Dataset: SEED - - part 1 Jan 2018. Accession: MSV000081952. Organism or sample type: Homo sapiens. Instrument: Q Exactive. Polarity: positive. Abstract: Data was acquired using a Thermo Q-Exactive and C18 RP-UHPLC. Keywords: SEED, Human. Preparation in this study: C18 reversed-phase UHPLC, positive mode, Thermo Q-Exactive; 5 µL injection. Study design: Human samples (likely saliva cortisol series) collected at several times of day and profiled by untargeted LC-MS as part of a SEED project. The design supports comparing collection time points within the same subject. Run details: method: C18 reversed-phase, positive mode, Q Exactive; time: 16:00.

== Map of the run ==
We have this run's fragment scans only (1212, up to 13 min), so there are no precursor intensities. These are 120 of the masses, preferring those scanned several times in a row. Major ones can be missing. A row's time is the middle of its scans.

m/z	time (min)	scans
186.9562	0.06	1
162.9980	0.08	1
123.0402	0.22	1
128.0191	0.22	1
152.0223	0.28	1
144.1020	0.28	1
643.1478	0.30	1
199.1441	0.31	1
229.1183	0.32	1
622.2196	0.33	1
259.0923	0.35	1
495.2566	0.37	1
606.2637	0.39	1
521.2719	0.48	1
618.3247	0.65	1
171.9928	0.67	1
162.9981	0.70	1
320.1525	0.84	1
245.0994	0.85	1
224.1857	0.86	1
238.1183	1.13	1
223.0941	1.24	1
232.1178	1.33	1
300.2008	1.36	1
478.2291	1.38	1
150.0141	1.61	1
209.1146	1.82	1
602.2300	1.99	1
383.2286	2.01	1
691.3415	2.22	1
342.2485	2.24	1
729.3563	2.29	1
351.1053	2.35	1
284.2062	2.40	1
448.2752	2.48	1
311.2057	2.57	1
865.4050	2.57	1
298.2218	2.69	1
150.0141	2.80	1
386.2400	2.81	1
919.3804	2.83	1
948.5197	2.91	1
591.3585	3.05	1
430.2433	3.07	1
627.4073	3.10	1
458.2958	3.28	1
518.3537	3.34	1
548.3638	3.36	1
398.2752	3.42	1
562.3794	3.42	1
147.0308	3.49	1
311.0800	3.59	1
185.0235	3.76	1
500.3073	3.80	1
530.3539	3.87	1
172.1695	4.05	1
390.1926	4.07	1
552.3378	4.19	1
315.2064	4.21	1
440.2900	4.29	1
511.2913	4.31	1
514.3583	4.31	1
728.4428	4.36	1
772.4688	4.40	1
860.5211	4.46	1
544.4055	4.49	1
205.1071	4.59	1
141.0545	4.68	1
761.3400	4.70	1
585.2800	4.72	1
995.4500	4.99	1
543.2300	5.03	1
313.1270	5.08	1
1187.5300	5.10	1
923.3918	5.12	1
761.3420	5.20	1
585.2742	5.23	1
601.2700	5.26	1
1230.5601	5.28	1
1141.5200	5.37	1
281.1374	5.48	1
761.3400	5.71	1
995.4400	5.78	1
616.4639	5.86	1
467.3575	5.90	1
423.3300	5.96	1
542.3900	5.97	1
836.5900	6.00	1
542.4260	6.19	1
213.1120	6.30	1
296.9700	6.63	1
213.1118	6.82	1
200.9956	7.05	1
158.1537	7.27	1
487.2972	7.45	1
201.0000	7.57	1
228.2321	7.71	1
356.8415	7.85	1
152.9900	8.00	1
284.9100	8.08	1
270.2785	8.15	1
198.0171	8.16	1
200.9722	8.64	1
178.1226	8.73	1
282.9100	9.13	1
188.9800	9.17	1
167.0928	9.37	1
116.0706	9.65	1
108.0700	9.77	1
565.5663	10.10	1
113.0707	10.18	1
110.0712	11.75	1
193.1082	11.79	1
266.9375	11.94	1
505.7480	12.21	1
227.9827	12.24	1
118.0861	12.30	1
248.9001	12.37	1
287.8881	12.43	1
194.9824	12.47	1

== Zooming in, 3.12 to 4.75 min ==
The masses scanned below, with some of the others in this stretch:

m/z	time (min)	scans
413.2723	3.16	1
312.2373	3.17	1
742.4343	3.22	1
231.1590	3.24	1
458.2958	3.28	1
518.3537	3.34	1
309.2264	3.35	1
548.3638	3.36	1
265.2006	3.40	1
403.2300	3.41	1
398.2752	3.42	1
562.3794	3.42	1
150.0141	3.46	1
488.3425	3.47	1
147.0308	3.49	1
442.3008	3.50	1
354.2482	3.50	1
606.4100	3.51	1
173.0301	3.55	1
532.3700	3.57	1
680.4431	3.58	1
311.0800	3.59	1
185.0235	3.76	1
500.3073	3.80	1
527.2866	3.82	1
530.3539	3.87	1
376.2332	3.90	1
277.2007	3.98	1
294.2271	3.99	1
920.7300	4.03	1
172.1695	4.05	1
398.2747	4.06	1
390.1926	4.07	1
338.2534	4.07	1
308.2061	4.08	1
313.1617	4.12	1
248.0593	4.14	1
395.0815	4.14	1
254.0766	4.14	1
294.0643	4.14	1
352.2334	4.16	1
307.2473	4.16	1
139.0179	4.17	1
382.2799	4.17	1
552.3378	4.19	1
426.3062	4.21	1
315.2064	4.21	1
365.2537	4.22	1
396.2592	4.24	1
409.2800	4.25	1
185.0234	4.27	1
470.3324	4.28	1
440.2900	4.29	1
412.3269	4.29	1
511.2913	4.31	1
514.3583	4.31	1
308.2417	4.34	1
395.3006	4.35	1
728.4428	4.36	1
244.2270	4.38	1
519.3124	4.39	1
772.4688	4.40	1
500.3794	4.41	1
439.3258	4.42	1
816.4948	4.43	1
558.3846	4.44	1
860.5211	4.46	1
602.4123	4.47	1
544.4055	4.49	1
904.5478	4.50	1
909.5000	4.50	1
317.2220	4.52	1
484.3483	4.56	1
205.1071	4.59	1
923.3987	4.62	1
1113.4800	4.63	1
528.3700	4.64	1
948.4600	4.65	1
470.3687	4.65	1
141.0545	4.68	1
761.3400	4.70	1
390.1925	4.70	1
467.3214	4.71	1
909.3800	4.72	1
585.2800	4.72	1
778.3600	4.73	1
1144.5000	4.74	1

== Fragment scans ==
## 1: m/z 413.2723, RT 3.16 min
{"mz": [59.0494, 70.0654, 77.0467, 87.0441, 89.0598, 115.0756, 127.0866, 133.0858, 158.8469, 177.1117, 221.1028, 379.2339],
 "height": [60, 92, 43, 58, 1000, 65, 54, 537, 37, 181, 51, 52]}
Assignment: Ion formula probably C19H41O9+. Another ion of the same compound would help confirm this. Estimated probability 0.55.
Annotated peaks: 59.0494 C3H7O+ | 87.0441 C4H7O2+ | 89.0598 C4H9O2+ | 115.0756 C6H11O2+ | 133.0858 C6H13O3+ | 177.1117 C8H17O4+ | 221.1028 C9H17O6+ | 379.2339 C18H35O8+

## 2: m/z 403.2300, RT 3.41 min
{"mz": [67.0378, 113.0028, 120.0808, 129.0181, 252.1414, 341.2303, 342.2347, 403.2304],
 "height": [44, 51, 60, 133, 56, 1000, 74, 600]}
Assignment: Ion formula probably C18H36NaO8+. Estimated probability 0.52.
Annotated peaks: 129.0181 C5H5O4+ | 341.2303 C17H34NaO5+ loss of CH2O3 | 403.2304 C18H36NaO8+ (precursor)
Chance of each structure for C18H36O8 [M+Na]+: Linusic acid, CCC(O)C(O)CC(O)C(O)CC(O)C(O)CCCCCCCC(=O)O: 0.11 | none of these: 0.89

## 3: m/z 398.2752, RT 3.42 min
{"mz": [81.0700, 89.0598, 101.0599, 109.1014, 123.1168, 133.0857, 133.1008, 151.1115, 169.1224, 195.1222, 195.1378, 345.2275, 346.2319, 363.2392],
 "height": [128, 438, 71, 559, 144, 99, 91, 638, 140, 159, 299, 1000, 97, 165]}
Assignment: Likely formula C18H36O8 ([M+NH4]+, ion C18H40NO8+). This scan alone may not settle the call. Estimated probability 0.81.
Annotated peaks: 81.0700 C6H9+ | 89.0598 C4H9O2+ | 101.0599 C5H9O2+ | 109.1014 C8H13+ | 123.1168 C9H15+ | 133.0857 C6H13O3+ | 133.1008 C10H13+ | 151.1115 C10H15O+ | 169.1224 C10H17O2+ | 195.1222 C8H19O5+ | 195.1378 C12H19O2+ | 345.2275 C18H33O6+ loss of 2 H2O + NH3 | 363.2392 C18H35O7+ loss of H2O + NH3

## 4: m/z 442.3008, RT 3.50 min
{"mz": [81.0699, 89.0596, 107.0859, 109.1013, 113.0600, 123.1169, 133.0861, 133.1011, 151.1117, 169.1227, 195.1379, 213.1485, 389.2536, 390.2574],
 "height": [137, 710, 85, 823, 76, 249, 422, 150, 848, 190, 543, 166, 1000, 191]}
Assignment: Ion formula probably C20H44NO9+. Estimated probability 0.51.
Annotated peaks: 81.0699 C6H9+ | 89.0596 C4H9O2+ | 107.0859 C8H11+ | 109.1013 C8H13+ | 113.0600 C6H9O2+ | 123.1169 C9H15+ | 133.0861 C6H13O3+ | 133.1011 C10H13+ | 151.1117 C10H15O+ | 169.1227 C10H17O2+ | 195.1379 C12H19O2+ | 213.1485 C12H21O3+ | 389.2536 C20H37O7+ loss of 2 H2O + NH3

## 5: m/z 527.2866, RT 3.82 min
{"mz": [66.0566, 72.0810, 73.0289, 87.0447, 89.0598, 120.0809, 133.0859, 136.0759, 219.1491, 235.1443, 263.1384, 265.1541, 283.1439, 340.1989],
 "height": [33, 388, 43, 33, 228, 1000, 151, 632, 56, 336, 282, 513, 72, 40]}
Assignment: Tentatively Val-Phe-Val-Tyr, CC(C)C(N)C(=O)NC(Cc1ccccc1)C(=O)NC(C(=O)NC(Cc1ccc(O)cc1)C(=O)O)C(C)C or a related isomer (C28H38N4O6, [M+H]+). Estimated probability 0.52.
Annotated peaks: 72.0810 C4H10N+ | 73.0289 C3H5O2+ | 120.0809 C8H10N+ | 136.0759 C8H10NO+ | 219.1491 C13H19N2O+ | 235.1443 C13H19N2O2+ | 263.1384 C14H19N2O3+ | 265.1541 C14H21N2O3+ | 283.1439 C17H19N2O2+

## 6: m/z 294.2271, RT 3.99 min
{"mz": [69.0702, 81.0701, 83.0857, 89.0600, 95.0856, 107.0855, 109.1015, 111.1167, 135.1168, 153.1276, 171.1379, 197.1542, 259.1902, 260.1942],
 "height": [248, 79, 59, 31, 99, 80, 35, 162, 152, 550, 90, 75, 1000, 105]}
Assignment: Ion formula probably C14H32NO5+. Another ion of the same compound would help confirm this. Estimated probability 0.76.
Annotated peaks: 69.0702 C5H9+ | 81.0701 C6H9+ | 83.0857 C6H11+ | 95.0856 C7H11+ | 107.0855 C8H11+ | 111.1167 C8H15+ | 135.1168 C10H15+ | 153.1276 C10H17O+ | 197.1542 C12H21O2+ | 259.1902 C14H27O4+ loss of H2O + NH3

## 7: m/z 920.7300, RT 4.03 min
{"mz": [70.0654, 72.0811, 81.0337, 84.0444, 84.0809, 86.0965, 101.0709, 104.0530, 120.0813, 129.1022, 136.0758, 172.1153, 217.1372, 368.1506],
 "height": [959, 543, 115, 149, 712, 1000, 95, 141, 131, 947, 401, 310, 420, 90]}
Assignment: Fragments with one fitting formula: 136.0758 C8H10NO+, 129.1022 C6H13N2O+, 120.0813 C8H10N+, 101.0709 C4H9N2O+, 86.0965 C5H12N+, 84.0809 C5H10N+, 84.0444 C4H6NO+, 81.0337 C5H5O+, 72.0811 C4H10N+, 70.0654 C4H8N+. Often a marker: 136.0758 (tyrosine immonium), 86.0965 (leucine or isoleucine immonium), 84.0809 (lysine or pipecolate immonium); isomers are possible. No confident formula. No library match.

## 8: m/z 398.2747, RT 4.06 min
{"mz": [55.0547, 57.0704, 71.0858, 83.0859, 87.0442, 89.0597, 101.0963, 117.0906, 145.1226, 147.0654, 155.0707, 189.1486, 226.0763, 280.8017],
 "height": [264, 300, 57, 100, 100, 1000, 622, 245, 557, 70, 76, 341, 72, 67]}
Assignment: Ion formula probably C18H40NO8+. Estimated probability 0.73.
Annotated peaks: 55.0547 C4H7+ | 57.0704 C4H9+ | 71.0858 C5H11+ | 83.0859 C6H11+ | 87.0442 C4H7O2+ | 89.0597 C4H9O2+ | 101.0963 C6H13O+ | 117.0906 C6H13O2+ | 145.1226 C8H17O2+ | 147.0654 C6H11O4+ | 155.0707 C8H11O3+ | 189.1486 C10H21O3+

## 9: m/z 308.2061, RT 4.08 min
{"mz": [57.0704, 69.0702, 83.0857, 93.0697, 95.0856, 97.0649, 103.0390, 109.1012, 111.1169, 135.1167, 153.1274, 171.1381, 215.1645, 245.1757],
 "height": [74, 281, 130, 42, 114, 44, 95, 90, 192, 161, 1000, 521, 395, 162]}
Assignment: Likely formula C14H26O6 ([M+NH4]+, ion C14H30NO6+). Estimated probability 0.92.
Annotated peaks: 57.0704 C4H9+ | 69.0702 C5H9+ | 83.0857 C6H11+ | 93.0697 C7H9+ | 95.0856 C7H11+ | 97.0649 C6H9O+ | 103.0390 C4H7O3+ | 109.1012 C8H13+ | 111.1169 C8H15+ loss of C6H15NO6 | 135.1167 C10H15+ | 153.1274 C10H17O+ | 171.1381 C10H19O2+ loss of C4H11NO4 | 215.1645 C12H23O3+ loss of C2H7NO3 | 245.1757 C13H25O4+ loss of CH5NO2

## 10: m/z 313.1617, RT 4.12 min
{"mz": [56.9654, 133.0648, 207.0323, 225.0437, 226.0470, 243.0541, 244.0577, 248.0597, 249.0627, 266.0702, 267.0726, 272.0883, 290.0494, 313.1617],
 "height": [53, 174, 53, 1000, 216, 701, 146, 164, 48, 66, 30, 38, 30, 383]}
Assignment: Appears at about the same time as scan 9, and the two masses fit one molecule, C14H26O6, as [M+NH4]+ there and [M+Na]+ here. So this ion is probably C14H26NaO6+.

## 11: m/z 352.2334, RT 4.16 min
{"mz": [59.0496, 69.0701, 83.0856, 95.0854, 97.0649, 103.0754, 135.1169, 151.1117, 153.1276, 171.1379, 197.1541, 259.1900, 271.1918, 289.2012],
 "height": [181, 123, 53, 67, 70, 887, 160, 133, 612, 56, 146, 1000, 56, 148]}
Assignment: Likely formula C16H30O7 ([M+NH4]+, ion C16H34NO7+). Estimated probability 0.81.
Annotated peaks: 59.0496 C3H7O+ | 69.0701 C5H9+ | 83.0856 C6H11+ | 95.0854 C7H11+ | 97.0649 C6H9O+ | 103.0754 C5H11O2+ | 135.1169 C10H15+ | 151.1117 C10H15O+ | 153.1276 C10H17O+ | 171.1379 C10H19O2+ loss of C6H15NO5 | 259.1900 C14H27O4+ loss of C2H7NO3 | 289.2012 C15H29O5+ loss of CH5NO2

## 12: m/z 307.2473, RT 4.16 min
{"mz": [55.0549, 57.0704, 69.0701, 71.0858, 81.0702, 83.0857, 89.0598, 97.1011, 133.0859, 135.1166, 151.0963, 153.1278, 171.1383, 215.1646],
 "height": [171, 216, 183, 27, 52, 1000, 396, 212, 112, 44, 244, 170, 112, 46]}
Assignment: Likely formula C16H34O5 ([M+H]+, ion C16H35O5+). Estimated probability 0.90.
Annotated peaks: 55.0549 C4H7+ | 57.0704 C4H9+ | 69.0701 C5H9+ | 81.0702 C6H9+ | 83.0857 C6H11+ | 89.0598 C4H9O2+ | 97.1011 C7H13+ | 133.0859 C6H13O3+ loss of C10H22O2 | 135.1166 C10H15+ | 151.0963 C6H15O4+ loss of C10H20O | 153.1278 C10H17O+
Chance of each structure for C16H34O5 [M+H]+: 10-[2-[2-(2-hydroxyethoxy)ethoxy]ethoxy]decan-1-ol, OCCCCCCCCCCOCCOCCOCCO (in silico): 0.13 | none of these: 0.87

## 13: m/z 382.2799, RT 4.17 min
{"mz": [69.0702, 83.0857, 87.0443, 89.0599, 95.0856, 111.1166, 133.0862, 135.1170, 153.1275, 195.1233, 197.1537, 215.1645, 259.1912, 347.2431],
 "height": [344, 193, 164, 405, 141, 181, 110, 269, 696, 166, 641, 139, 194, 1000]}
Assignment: Likely formula C18H36O7 ([M+NH4]+, ion C18H40NO7+). Estimated probability 0.98.
Annotated peaks: 69.0702 C5H9+ | 83.0857 C6H11+ | 87.0443 C4H7O2+ | 89.0599 C4H9O2+ | 95.0856 C7H11+ | 111.1166 C8H15+ | 133.0862 C6H13O3+ | 135.1170 C10H15+ | 153.1275 C10H17O+ | 195.1233 C8H19O5+ loss of C10H21NO2 | 197.1537 C12H21O2+ | 347.2431 C18H35O6+ loss of H2O + NH3
Chance of each structure for C18H36O7 [M+NH4]+: O=C(CCCCCCCCCO)OCCOCCOCCOCCO: 0.28 | none of these: 0.72

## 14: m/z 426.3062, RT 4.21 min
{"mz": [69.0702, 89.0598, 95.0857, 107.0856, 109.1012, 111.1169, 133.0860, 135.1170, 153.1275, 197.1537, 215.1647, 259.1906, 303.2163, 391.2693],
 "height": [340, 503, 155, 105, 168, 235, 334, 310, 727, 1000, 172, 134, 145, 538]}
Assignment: Likely formula C20H40O8 ([M+NH4]+, ion C20H44NO8+). Estimated probability 0.97.
Annotated peaks: 69.0702 C5H9+ | 89.0598 C4H9O2+ | 95.0857 C7H11+ | 107.0856 C8H11+ | 109.1012 C8H13+ | 111.1169 C8H15+ | 133.0860 C6H13O3+ | 135.1170 C10H15+ | 153.1275 C10H17O+ | 197.1537 C12H21O2+ | 215.1647 C12H23O3+ | 391.2693 C20H39O7+ loss of H2O + NH3
Chance of each structure for C20H40O8 [M+NH4]+: O=C(CCCCCCCCCO)OCCOCCOCCOCCOCCO (in silico): 0.11 | none of these: 0.89

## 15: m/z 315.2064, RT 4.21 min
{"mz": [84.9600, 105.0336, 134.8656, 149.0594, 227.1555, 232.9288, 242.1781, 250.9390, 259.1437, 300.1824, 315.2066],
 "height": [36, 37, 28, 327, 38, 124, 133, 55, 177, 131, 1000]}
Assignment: Ion formula probably C19H27N2O2+. Estimated probability 0.86.
Annotated peaks: 105.0336 C7H5O+ | 149.0594 C9H9O2+ loss of C10H18N2 | 242.1781 C16H22N2+• | 259.1437 C15H19N2O2+ loss of C4H8 | 300.1824 C18H24N2O2+• | 315.2066 C19H27N2O2+ (precursor)

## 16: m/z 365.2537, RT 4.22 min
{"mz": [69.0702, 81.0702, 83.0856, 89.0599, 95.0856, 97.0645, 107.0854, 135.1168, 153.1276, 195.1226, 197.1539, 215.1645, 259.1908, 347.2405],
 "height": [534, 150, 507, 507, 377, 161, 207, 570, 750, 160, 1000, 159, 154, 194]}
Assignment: Elutes with scan 13, and together they fit one molecule, C18H36O7, as [M+NH4]+ there and [M+H]+ here. That would make the ion C18H37O7+.
Annotated peaks: 69.0702 C5H9+ | 81.0702 C6H9+ | 83.0856 C6H11+ | 89.0599 C4H9O2+ | 95.0856 C7H11+ | 97.0645 C6H9O+ | 107.0854 C8H11+ | 135.1168 C10H15+ | 153.1276 C10H17O+ | 195.1226 C8H19O5+ loss of C10H18O2 | 197.1539 C12H21O2+ | 215.1645 C12H23O3+ loss of C6H14O4 | 259.1908 C14H27O4+ loss of C4H10O3
Chance of each structure for C18H36O7 [M+H]+: O=C(CCCCCCCCCO)OCCOCCOCCOCCO: 0.32 | none of these: 0.68

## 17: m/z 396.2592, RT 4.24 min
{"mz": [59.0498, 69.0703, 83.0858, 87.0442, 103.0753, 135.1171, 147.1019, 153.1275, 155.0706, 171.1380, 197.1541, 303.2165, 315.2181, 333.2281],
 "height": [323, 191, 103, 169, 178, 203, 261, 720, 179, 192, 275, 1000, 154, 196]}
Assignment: Likely formula C18H34O8 ([M+NH4]+, ion C18H38NO8+). Estimated probability 0.96. Class: Carboxylic acids and derivatives.
Annotated peaks: 59.0498 C3H7O+ | 69.0703 C5H9+ | 83.0858 C6H11+ | 87.0442 C4H7O2+ | 103.0753 C5H11O2+ | 135.1171 C10H15+ | 147.1019 C7H15O3+ | 153.1275 C10H17O+ | 155.0706 C8H11O3+ | 171.1380 C10H19O2+ | 197.1541 C12H21O2+ | 303.2165 C16H31O5+ loss of C2H7NO3 | 333.2281 C17H33O6+ loss of CH5NO2

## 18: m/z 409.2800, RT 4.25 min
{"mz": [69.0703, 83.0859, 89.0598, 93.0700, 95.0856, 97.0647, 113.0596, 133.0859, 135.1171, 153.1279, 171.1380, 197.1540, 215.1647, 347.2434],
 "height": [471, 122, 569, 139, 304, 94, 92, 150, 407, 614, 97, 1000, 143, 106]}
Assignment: Appears at about the same time as scan 14, and the two masses fit one molecule, C20H40O8, as [M+NH4]+ there and [M+H]+ here. The ion is then C20H41O8+.
Annotated peaks: 69.0703 C5H9+ | 83.0859 C6H11+ | 89.0598 C4H9O2+ | 93.0700 C7H9+ | 95.0856 C7H11+ | 97.0647 C6H9O+ | 113.0596 C6H9O2+ | 133.0859 C6H13O3+ | 135.1171 C10H15+ | 153.1279 C10H17O+ | 171.1380 C10H19O2+ | 197.1540 C12H21O2+ | 215.1647 C12H23O3+ loss of C8H18O5 | 347.2434 C18H35O6+ loss of C2H6O2

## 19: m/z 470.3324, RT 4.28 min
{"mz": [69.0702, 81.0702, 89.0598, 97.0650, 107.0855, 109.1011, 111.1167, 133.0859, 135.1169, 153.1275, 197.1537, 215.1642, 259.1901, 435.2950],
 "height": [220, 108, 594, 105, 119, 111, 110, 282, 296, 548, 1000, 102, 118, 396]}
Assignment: Likely formula C22H44O9 ([M+NH4]+, ion C22H48NO9+). Estimated probability 0.98.
Annotated peaks: 69.0702 C5H9+ | 81.0702 C6H9+ | 89.0598 C4H9O2+ | 97.0650 C6H9O+ | 107.0855 C8H11+ | 109.1011 C8H13+ | 111.1167 C8H15+ | 133.0859 C6H13O3+ | 135.1169 C10H15+ | 153.1275 C10H17O+ | 197.1537 C12H21O2+ | 215.1642 C12H23O3+ | 435.2950 C22H43O8+ loss of H2O + NH3
Chance of each structure for C22H44O9 [M+NH4]+: O=C(CCCCCCCCCO)OCCOCCOCCOCCOCCOCCO (in silico): 0.12 | none of these: 0.88

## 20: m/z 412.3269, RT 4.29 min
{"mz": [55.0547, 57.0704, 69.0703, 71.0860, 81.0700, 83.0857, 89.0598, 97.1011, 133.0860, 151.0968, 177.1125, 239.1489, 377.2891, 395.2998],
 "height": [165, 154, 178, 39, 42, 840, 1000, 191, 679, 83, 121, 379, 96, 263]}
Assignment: Likely formula C20H42O7 ([M+NH4]+, ion C20H46NO7+). Estimated probability 0.99. Class: Organooxygen compounds.
Annotated peaks: 55.0547 C4H7+ | 57.0704 C4H9+ | 69.0703 C5H9+ | 81.0700 C6H9+ | 83.0857 C6H11+ | 89.0598 C4H9O2+ | 97.1011 C7H13+ | 133.0860 C6H13O3+ | 151.0968 C6H15O4+ | 177.1125 C8H17O4+ | 239.1489 C10H23O6+ loss of C10H23NO | 377.2891 C20H41O6+ loss of H2O + NH3 | 395.2998 C20H43O7+ loss of NH3
Chance of each structure for C20H42O7 [M+NH4]+: OCCCCCCCCCCOCCOCCOCCOCCOCCO (in silico): 0.09 | CCCCCCCCC(O)COCCOCCOCCOCCOCCO: 0.07 | none of these: 0.84

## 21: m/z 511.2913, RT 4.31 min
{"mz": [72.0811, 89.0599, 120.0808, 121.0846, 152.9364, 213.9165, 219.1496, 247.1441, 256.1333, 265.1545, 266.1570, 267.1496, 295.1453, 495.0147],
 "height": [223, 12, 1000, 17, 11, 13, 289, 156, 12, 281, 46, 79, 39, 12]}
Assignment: Likely formula C28H38N4O5 ([M+H]+, ion C28H39N4O5+). Estimated probability 1.00. Class: Polypeptides.
Annotated peaks: 72.0811 C4H10N+ | 120.0808 C8H10N+ | 219.1496 C13H19N2O+ | 247.1441 C14H19N2O2+ | 265.1545 C14H21N2O3+ | 267.1496 C17H19N2O+
Chance of each structure for C28H38N4O5 [M+H]+: CC(C)C(N)C(=O)NC(Cc1ccccc1)C(=O)NC(Cc1ccccc1)C(=O)NC(C(=O)O)C(C)C (in silico): 0.20 | Bilaid A, CC(C)C(NC(=O)C(N)Cc1ccccc1)C(=O)NC(C(=O)NC(Cc1ccccc1)C(=O)O)C(C)C: 0.05 | none of these: 0.75

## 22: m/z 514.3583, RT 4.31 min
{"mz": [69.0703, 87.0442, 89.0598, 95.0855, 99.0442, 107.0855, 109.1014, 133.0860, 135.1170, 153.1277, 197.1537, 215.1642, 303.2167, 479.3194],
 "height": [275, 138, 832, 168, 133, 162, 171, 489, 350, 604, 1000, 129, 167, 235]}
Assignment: Likely formula C24H48O10 ([M+NH4]+, ion C24H52NO10+). Estimated probability 0.98.
Annotated peaks: 69.0703 C5H9+ | 87.0442 C4H7O2+ | 89.0598 C4H9O2+ | 95.0855 C7H11+ | 99.0442 C5H7O2+ | 107.0855 C8H11+ | 109.1014 C8H13+ | 133.0860 C6H13O3+ | 135.1170 C10H15+ | 153.1277 C10H17O+ | 197.1537 C12H21O2+ | 215.1642 C12H23O3+
Chance of each structure for C24H48O10 [M+NH4]+: O=C(CCCCCCCCCO)OCCOCCOCCOCCOCCOCCOCCO (in silico): 0.12 | none of these: 0.88

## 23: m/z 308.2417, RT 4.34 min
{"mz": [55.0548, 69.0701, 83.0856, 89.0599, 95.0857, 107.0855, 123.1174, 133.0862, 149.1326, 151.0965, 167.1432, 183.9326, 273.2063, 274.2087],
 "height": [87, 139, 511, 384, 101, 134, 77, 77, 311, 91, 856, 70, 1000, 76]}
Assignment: Fragments with one fitting formula: 151.0965 C6H15O4+, 149.1326 C11H17+, 133.0862 C6H13O3+, 123.1174 C9H15+, 107.0855 C8H11+, 95.0857 C7H11+, 89.0599 C4H9O2+, 83.0856 C6H11+, 69.0701 C5H9+, 55.0548 C4H7+. Often a marker: 89.0599 (polyethylene glycol unit); isomers are possible. Tentative formulas, best first: C15H34NO5+, score 0.31. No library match.

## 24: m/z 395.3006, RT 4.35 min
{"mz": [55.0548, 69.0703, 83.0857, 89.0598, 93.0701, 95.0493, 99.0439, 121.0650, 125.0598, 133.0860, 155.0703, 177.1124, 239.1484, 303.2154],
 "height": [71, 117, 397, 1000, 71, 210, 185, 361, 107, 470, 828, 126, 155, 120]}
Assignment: Appears at about the same time as scan 20, and the two masses fit one molecule, C20H42O7, as [M+NH4]+ there and [M+H]+ here. The ion is then C20H43O7+.
Annotated peaks: 55.0548 C4H7+ | 69.0703 C5H9+ | 83.0857 C6H11+ | 89.0598 C4H9O2+ | 93.0701 C7H9+ | 95.0493 C6H7O+ | 99.0439 C5H7O2+ | 121.0650 C8H9O+ | 125.0598 C7H9O2+ | 133.0860 C6H13O3+ | 155.0703 C8H11O3+ | 177.1124 C8H17O4+ | 239.1484 C10H23O6+ loss of C10H20O
Chance of each structure for C20H42O7 [M+H]+: OCCCCCCCCCCOCCOCCOCCOCCOCCO (in silico): 0.16 | CCCCCCCCC(O)COCCOCCOCCOCCOCCO: 0.04 | none of these: 0.80

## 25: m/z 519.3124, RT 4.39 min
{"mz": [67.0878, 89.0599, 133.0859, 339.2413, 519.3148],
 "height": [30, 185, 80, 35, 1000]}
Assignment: Appears at about the same time as scan 22, and the two masses fit one molecule, C24H48O10, as [M+NH4]+ there and [M+Na]+ here. The ion is then C24H48NaO10+.
Annotated peaks: 89.0599 C4H9O2+ | 133.0859 C6H13O3+ | 519.3148 C24H48NaO10+ (precursor)

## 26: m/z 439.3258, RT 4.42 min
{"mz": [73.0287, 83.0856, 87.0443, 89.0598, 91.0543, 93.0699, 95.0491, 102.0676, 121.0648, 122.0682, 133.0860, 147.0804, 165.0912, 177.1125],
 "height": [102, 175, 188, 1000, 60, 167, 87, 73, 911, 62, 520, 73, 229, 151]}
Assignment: Likely formula C22H46O8 ([M+H]+, ion C22H47O8+). This scan alone may not settle the call. Estimated probability 0.83.
Annotated peaks: 73.0287 C3H5O2+ | 83.0856 C6H11+ | 87.0443 C4H7O2+ | 89.0598 C4H9O2+ | 91.0543 C7H7+ | 93.0699 C7H9+ | 95.0491 C6H7O+ | 121.0648 C8H9O+ | 133.0860 C6H13O3+ | 147.0804 C10H11O+ | 165.0912 C10H13O2+ | 177.1125 C8H17O4+
Chance of each structure for C22H46O8 [M+H]+: OCCCCCCCCCCOCCOCCOCCOCCOCCOCCO (in silico): 0.08 | CCCCCCCCC(O)COCCOCCOCCOCCOCCOCCO: 0.07 | none of these: 0.85

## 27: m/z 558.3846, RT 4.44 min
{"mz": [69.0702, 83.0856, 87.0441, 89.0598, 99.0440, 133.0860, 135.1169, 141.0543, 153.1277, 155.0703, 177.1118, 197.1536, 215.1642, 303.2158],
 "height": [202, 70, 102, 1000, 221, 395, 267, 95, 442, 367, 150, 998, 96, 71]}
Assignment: Likely formula C26H52O11 ([M+NH4]+, ion C26H56NO11+). Estimated probability 0.96.
Annotated peaks: 69.0702 C5H9+ | 83.0856 C6H11+ | 87.0441 C4H7O2+ | 89.0598 C4H9O2+ | 99.0440 C5H7O2+ | 133.0860 C6H13O3+ | 135.1169 C10H15+ | 141.0543 C7H9O3+ | 153.1277 C10H17O+ | 155.0703 C8H11O3+ | 177.1118 C8H17O4+ | 197.1536 C12H21O2+ | 215.1642 C12H23O3+ | 303.2158 C16H31O5+
Chance of each structure for C26H52O11 [M+NH4]+: O=C(CCCCCCCCCO)OCCOCCOCCOCCOCCOCCOCCOCCO (in silico): 0.14 | none of these: 0.86

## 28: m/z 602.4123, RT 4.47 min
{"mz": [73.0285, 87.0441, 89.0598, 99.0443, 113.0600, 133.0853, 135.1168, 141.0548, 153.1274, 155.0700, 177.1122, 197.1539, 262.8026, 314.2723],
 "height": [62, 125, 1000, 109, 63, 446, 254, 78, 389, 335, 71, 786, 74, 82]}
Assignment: Likely formula C28H56O12 ([M+NH4]+, ion C28H60NO12+). Estimated probability 0.94.
Annotated peaks: 73.0285 C3H5O2+ | 87.0441 C4H7O2+ | 89.0598 C4H9O2+ | 99.0443 C5H7O2+ | 113.0600 C6H9O2+ | 133.0853 C6H13O3+ | 135.1168 C10H15+ | 141.0548 C7H9O3+ | 153.1274 C10H17O+ | 155.0700 C8H11O3+ | 177.1122 C8H17O4+ | 197.1539 C12H21O2+

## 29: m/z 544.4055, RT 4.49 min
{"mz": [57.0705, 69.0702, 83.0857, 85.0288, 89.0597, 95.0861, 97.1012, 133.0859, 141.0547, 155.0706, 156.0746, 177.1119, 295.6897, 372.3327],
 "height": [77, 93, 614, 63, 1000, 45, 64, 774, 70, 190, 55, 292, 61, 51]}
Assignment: Likely formula C26H54O10 ([M+NH4]+, ion C26H58NO10+). Estimated probability 0.96.
Annotated peaks: 57.0705 C4H9+ | 69.0702 C5H9+ | 83.0857 C6H11+ | 85.0288 C4H5O2+ | 89.0597 C4H9O2+ | 95.0861 C7H11+ | 97.1012 C7H13+ | 133.0859 C6H13O3+ | 141.0547 C7H9O3+ | 155.0706 C8H11O3+ | 177.1119 C8H17O4+
Chance of each structure for C26H54O10 [M+NH4]+: CCCCCCCCC(O)COCCOCCOCCOCCOCCOCCOCCOCCO: 0.34 | OCCCCCCCCCCOCCOCCOCCOCCOCCOCCOCCOCCO (in silico): 0.05 | none of these: 0.61

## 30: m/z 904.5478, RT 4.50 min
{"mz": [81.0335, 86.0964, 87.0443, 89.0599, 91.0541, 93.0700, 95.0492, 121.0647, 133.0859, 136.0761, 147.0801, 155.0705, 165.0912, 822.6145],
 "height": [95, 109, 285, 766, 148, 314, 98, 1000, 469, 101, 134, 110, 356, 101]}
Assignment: [M+NH4]+ of C42H78O19; best candidate, uncertain: OCCOCCOCCOCCOCCOCCOCCOCCOCCOCCOCCOCCOCCOCCOCCOCCOCCOCCOc1ccccc1. Estimated probability 0.63.
Annotated peaks: 81.0335 C5H5O+ | 87.0443 C4H7O2+ | 89.0599 C4H9O2+ | 91.0541 C7H7+ | 93.0700 C7H9+ | 95.0492 C6H7O+ | 121.0647 C8H9O+ | 133.0859 C6H13O3+ | 147.0801 C10H11O+ | 155.0705 C8H11O3+ | 165.0912 C10H13O2+
Chance of each structure for C42H78O19 [M+NH4]+: OCCOCCOCCOCCOCCOCCOCCOCCOCCOCCOCCOCCOCCOCCOCCOCCOCCOCCOc1ccccc1: 0.63 | none of these: 0.37

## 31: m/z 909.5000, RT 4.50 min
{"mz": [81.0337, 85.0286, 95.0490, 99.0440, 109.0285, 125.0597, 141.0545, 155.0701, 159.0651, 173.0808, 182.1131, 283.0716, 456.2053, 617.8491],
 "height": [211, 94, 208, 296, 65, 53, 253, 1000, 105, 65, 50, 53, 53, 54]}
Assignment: Elutes with scan 30, and together they fit one molecule, C42H78O19, as [M+NH4]+ there and [M+Na]+ here. [M+Na]+ of C42H78O19; best candidate, uncertain: OCCOCCOCCOCCOCCOCCOCCOCCOCCOCCOCCOCCOCCOCCOCCOCCOCCOCCOc1ccccc1. Another ion of the same compound would help confirm this. Estimated probability 0.56.
Annotated peaks: 81.0337 C5H5O+ | 85.0286 C4H5O2+ | 95.0490 C6H7O+ | 99.0440 C5H7O2+ | 109.0285 C6H5O2+ | 125.0597 C7H9O2+ | 141.0545 C7H9O3+ | 155.0701 C8H11O3+ | 159.0651 C7H11O4+ | 173.0808 C8H13O4+

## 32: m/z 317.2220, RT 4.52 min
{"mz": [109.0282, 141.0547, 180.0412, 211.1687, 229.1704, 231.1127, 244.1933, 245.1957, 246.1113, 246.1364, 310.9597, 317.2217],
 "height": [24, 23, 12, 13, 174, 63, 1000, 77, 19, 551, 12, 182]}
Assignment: Likely formula C19H28N2O2 ([M+H]+, ion C19H29N2O2+). Estimated probability 0.85.
Annotated peaks: 229.1704 C15H21N2+ loss of C4H8O2 | 231.1127 C13H15N2O2+ loss of C6H14 | 244.1933 C16H24N2+• | 246.1364 C14H18N2O2+• | 317.2217 C19H29N2O2+ (precursor)

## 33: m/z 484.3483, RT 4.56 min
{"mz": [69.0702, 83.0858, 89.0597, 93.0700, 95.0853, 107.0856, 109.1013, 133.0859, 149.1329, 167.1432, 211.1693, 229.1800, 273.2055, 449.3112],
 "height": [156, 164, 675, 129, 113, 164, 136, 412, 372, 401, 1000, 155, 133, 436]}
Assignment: Likely formula C23H46O9 ([M+NH4]+, ion C23H50NO9+). Estimated probability 0.98.
Annotated peaks: 69.0702 C5H9+ | 83.0858 C6H11+ | 89.0597 C4H9O2+ | 93.0700 C7H9+ | 95.0853 C7H11+ | 107.0856 C8H11+ | 109.1013 C8H13+ | 133.0859 C6H13O3+ | 149.1329 C11H17+ | 167.1432 C11H19O+ | 211.1693 C13H23O2+ | 229.1800 C13H25O3+ | 449.3112 C23H45O8+ loss of H2O + NH3

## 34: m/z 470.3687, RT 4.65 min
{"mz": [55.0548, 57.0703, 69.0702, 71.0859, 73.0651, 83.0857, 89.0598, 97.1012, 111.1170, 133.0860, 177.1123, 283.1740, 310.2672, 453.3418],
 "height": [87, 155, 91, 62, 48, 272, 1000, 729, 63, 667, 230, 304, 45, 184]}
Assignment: Likely formula C23H48O8 ([M+NH4]+, ion C23H52NO8+). Estimated probability 0.98.
Annotated peaks: 55.0548 C4H7+ | 57.0703 C4H9+ | 69.0702 C5H9+ | 71.0859 C5H11+ | 73.0651 C4H9O+ | 83.0857 C6H11+ | 89.0598 C4H9O2+ | 97.1012 C7H13+ | 111.1170 C8H15+ | 133.0860 C6H13O3+ | 177.1123 C8H17O4+ | 283.1740 C12H27O7+ loss of C11H25NO | 453.3418 C23H49O8+ loss of NH3
Chance of each structure for C23H48O8 [M+NH4]+: CCCCCCCCCC(O)COCCOCCOCCOCCOCCOCCO: 0.26 | OCCCCCCCCCCCOCCOCCOCCOCCOCCOCCO (in silico): 0.09 | none of these: 0.65

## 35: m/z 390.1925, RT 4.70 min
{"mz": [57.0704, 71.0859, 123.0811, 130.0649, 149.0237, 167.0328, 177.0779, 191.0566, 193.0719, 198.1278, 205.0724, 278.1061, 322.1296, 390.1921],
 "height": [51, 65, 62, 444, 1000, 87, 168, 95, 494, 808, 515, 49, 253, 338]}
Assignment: Ion formula C22H24N5O2+; adduct and structure open. Estimated probability 0.99.
Annotated peaks: 57.0704 C4H9+ | 71.0859 C5H11+ | 123.0811 C8H11O+ | 130.0649 C9H8N+ | 177.0779 C8H9N4O+ | 191.0566 C8H7N4O2+ loss of C14H17N | 193.0719 C8H9N4O2+ loss of C14H15N | 198.1278 C14H16N+ loss of C8H8N4O2 | 205.0724 C9H9N4O2+ loss of C13H15N | 322.1296 C17H16N5O2+ loss of C5H8 | 390.1921 C22H24N5O2+ (precursor)

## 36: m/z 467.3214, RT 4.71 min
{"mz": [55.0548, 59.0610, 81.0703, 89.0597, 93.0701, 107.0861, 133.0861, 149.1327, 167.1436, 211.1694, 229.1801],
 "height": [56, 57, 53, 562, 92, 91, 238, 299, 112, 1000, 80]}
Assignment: Tentative formulas, best first: C23H47O9+, score 0.89. If right, neutral C23H46O9, [M+H]+. If C23H47O9+: fragments: 229.1801 C13H25O3+, 211.1694 C13H23O2+, 167.1436 C11H19O+, 149.1327 C11H17+, 133.0861 C6H13O3+, 107.0861 C8H11+, 93.0701 C7H9+, 89.0597 C4H9O2+, 81.0703 C6H9+, 55.0548 C4H7+. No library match.

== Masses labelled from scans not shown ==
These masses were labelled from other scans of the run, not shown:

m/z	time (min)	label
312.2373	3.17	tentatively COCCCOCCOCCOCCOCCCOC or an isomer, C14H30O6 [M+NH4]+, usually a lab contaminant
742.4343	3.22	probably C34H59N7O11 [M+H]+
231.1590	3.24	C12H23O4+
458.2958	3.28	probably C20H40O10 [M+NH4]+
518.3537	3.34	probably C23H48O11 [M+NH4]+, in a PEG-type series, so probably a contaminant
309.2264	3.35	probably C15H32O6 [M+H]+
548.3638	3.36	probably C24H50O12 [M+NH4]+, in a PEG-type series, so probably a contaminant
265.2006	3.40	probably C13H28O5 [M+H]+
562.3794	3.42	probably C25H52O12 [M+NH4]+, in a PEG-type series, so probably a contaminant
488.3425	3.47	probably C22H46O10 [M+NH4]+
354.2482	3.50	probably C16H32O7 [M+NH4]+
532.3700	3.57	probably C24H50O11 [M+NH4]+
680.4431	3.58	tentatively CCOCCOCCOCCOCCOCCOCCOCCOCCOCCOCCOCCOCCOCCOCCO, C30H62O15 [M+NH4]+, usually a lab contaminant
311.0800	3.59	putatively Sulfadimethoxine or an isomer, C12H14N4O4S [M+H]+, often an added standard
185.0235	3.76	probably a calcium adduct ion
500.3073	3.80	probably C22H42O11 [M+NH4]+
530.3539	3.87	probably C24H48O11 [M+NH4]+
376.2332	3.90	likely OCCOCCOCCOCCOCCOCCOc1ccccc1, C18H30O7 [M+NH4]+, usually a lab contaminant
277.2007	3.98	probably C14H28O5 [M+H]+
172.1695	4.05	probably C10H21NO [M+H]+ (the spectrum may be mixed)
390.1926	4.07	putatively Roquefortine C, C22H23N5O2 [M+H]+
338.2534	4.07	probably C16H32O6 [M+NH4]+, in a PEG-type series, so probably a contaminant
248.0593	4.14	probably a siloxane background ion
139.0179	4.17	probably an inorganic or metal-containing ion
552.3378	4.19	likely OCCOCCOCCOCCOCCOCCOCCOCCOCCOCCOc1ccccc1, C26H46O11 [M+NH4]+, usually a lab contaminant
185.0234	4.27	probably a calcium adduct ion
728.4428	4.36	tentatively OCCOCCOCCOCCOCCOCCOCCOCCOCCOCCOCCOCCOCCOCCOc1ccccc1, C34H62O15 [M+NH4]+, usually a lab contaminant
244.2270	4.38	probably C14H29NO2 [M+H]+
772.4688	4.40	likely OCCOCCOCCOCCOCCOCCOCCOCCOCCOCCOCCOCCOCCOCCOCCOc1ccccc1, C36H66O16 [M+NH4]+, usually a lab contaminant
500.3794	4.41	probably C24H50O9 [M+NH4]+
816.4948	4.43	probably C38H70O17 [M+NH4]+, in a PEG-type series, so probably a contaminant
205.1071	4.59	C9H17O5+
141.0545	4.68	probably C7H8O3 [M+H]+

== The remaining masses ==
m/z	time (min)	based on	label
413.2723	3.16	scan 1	tentatively C19H41O9+
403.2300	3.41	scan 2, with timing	probably [M+Na]+ of the molecule that gives 398.2752 (C18H36O8)
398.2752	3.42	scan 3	probably C18H36O8 [M+NH4]+
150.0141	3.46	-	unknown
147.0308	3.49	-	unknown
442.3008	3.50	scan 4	tentatively C20H44NO9+
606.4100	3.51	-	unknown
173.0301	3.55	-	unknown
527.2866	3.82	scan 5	tentatively Val-Phe-Val-Tyr or an isomer, C28H38N4O6 [M+H]+
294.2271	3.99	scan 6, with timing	probably [M+NH4]+ of the molecule that gives 277.2007 (C14H28O5)
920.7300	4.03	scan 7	unknown
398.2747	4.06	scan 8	tentatively C18H40NO8+
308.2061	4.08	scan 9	probably C14H26O6 [M+NH4]+
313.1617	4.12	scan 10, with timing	probably [M+Na]+ of the molecule that gives 308.2061 (C14H26O6)
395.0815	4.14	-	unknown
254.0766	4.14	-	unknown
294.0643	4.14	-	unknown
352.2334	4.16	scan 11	probably C16H30O7 [M+NH4]+
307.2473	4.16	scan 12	probably C16H34O5 [M+H]+
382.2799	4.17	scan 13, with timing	probably [M+NH4]+ of the molecule that gives 365.2537 (C18H36O7)
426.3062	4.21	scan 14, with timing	probably [M+NH4]+ of the molecule that gives 409.2800 (C20H40O8)
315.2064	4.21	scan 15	tentatively C19H27N2O2+
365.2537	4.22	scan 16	probably C18H36O7 [M+H]+
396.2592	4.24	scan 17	probably C18H34O8 [M+NH4]+
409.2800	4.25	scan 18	probably C20H40O8 [M+H]+
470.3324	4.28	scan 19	probably C22H44O9 [M+NH4]+, in a PEG-type series, so probably a contaminant
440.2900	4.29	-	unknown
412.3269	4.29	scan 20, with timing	probably [M+NH4]+ of the molecule that gives 395.3006 (C20H42O7)
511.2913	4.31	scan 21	probably C28H38N4O5 [M+H]+
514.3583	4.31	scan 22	probably C24H48O10 [M+NH4]+, in a PEG-type series, so probably a contaminant
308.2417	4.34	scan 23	unknown
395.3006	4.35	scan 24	probably C20H42O7 [M+H]+
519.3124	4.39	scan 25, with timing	probably [M+Na]+ of the molecule that gives 514.3583 (C24H48O10), in a PEG-type series, so probably a contaminant
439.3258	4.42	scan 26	probably C22H46O8 [M+H]+
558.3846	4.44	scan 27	probably C26H52O11 [M+NH4]+, in a PEG-type series, so probably a contaminant
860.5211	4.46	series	probably an ethoxylated polymer, in a series with steps of C2H4O
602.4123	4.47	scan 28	probably C28H56O12 [M+NH4]+, in a PEG-type series, so probably a contaminant
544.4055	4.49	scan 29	probably C26H54O10 [M+NH4]+
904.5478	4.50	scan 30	tentatively OCCOCCOCCOCCOCCOCCOCCOCCOCCOCCOCCOCCOCCOCCOCCOCCOCCOCCOc1ccccc1, C42H78O19 [M+NH4]+, usually a lab contaminant
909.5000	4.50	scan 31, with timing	probably [M+Na]+ of the molecule that gives 904.5478 (C42H78O19), usually a lab contaminant
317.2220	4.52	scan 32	probably C19H28N2O2 [M+H]+
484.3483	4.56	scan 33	probably C23H46O9 [M+NH4]+
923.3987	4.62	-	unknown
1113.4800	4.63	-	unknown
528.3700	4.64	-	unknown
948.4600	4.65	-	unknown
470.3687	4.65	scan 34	probably C23H48O8 [M+NH4]+
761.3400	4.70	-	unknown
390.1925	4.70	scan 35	C22H24N5O2+
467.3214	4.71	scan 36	unknown
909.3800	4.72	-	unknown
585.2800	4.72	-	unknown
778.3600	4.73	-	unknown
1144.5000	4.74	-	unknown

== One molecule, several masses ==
- At 3.42 min, 2 masses probably come from one molecule, C18H36O8: 398.2752 [M+NH4]+ and 403.2300 [M+Na]+.
- At 3.98 min, 2 masses probably come from one molecule, C14H28O5: 277.2007 [M+H]+ and 294.2271 [M+NH4]+.
- At 4.08 min, 2 masses probably come from one molecule, C14H26O6: 308.2061 [M+NH4]+ and 313.1617 [M+Na]+.
- At 4.22 min, 2 masses probably come from one molecule, C18H36O7: 365.2537 [M+H]+ and 382.2799 [M+NH4]+.
- At 4.25 min, 2 masses probably come from one molecule, C20H40O8: 409.2800 [M+H]+ and 426.3062 [M+NH4]+.
- At 4.31 min, 2 masses probably come from one molecule, C24H48O10, in a PEG-type series, so probably a contaminant: 514.3583 [M+NH4]+ and 519.3124 [M+Na]+.
- At 4.35 min, 2 masses probably come from one molecule, C20H42O7: 395.3006 [M+H]+ and 412.3269 [M+NH4]+.
- At 4.50 min, 2 masses probably come from one molecule, tentatively OCCOCCOCCOCCOCCOCCOCCOCCOCCOCCOCCOCCOCCOCCOCCOCCOCCOCCOc1ccccc1 (C42H78O19), usually a lab contaminant: 904.5478 [M+NH4]+ and 909.5000 [M+Na]+.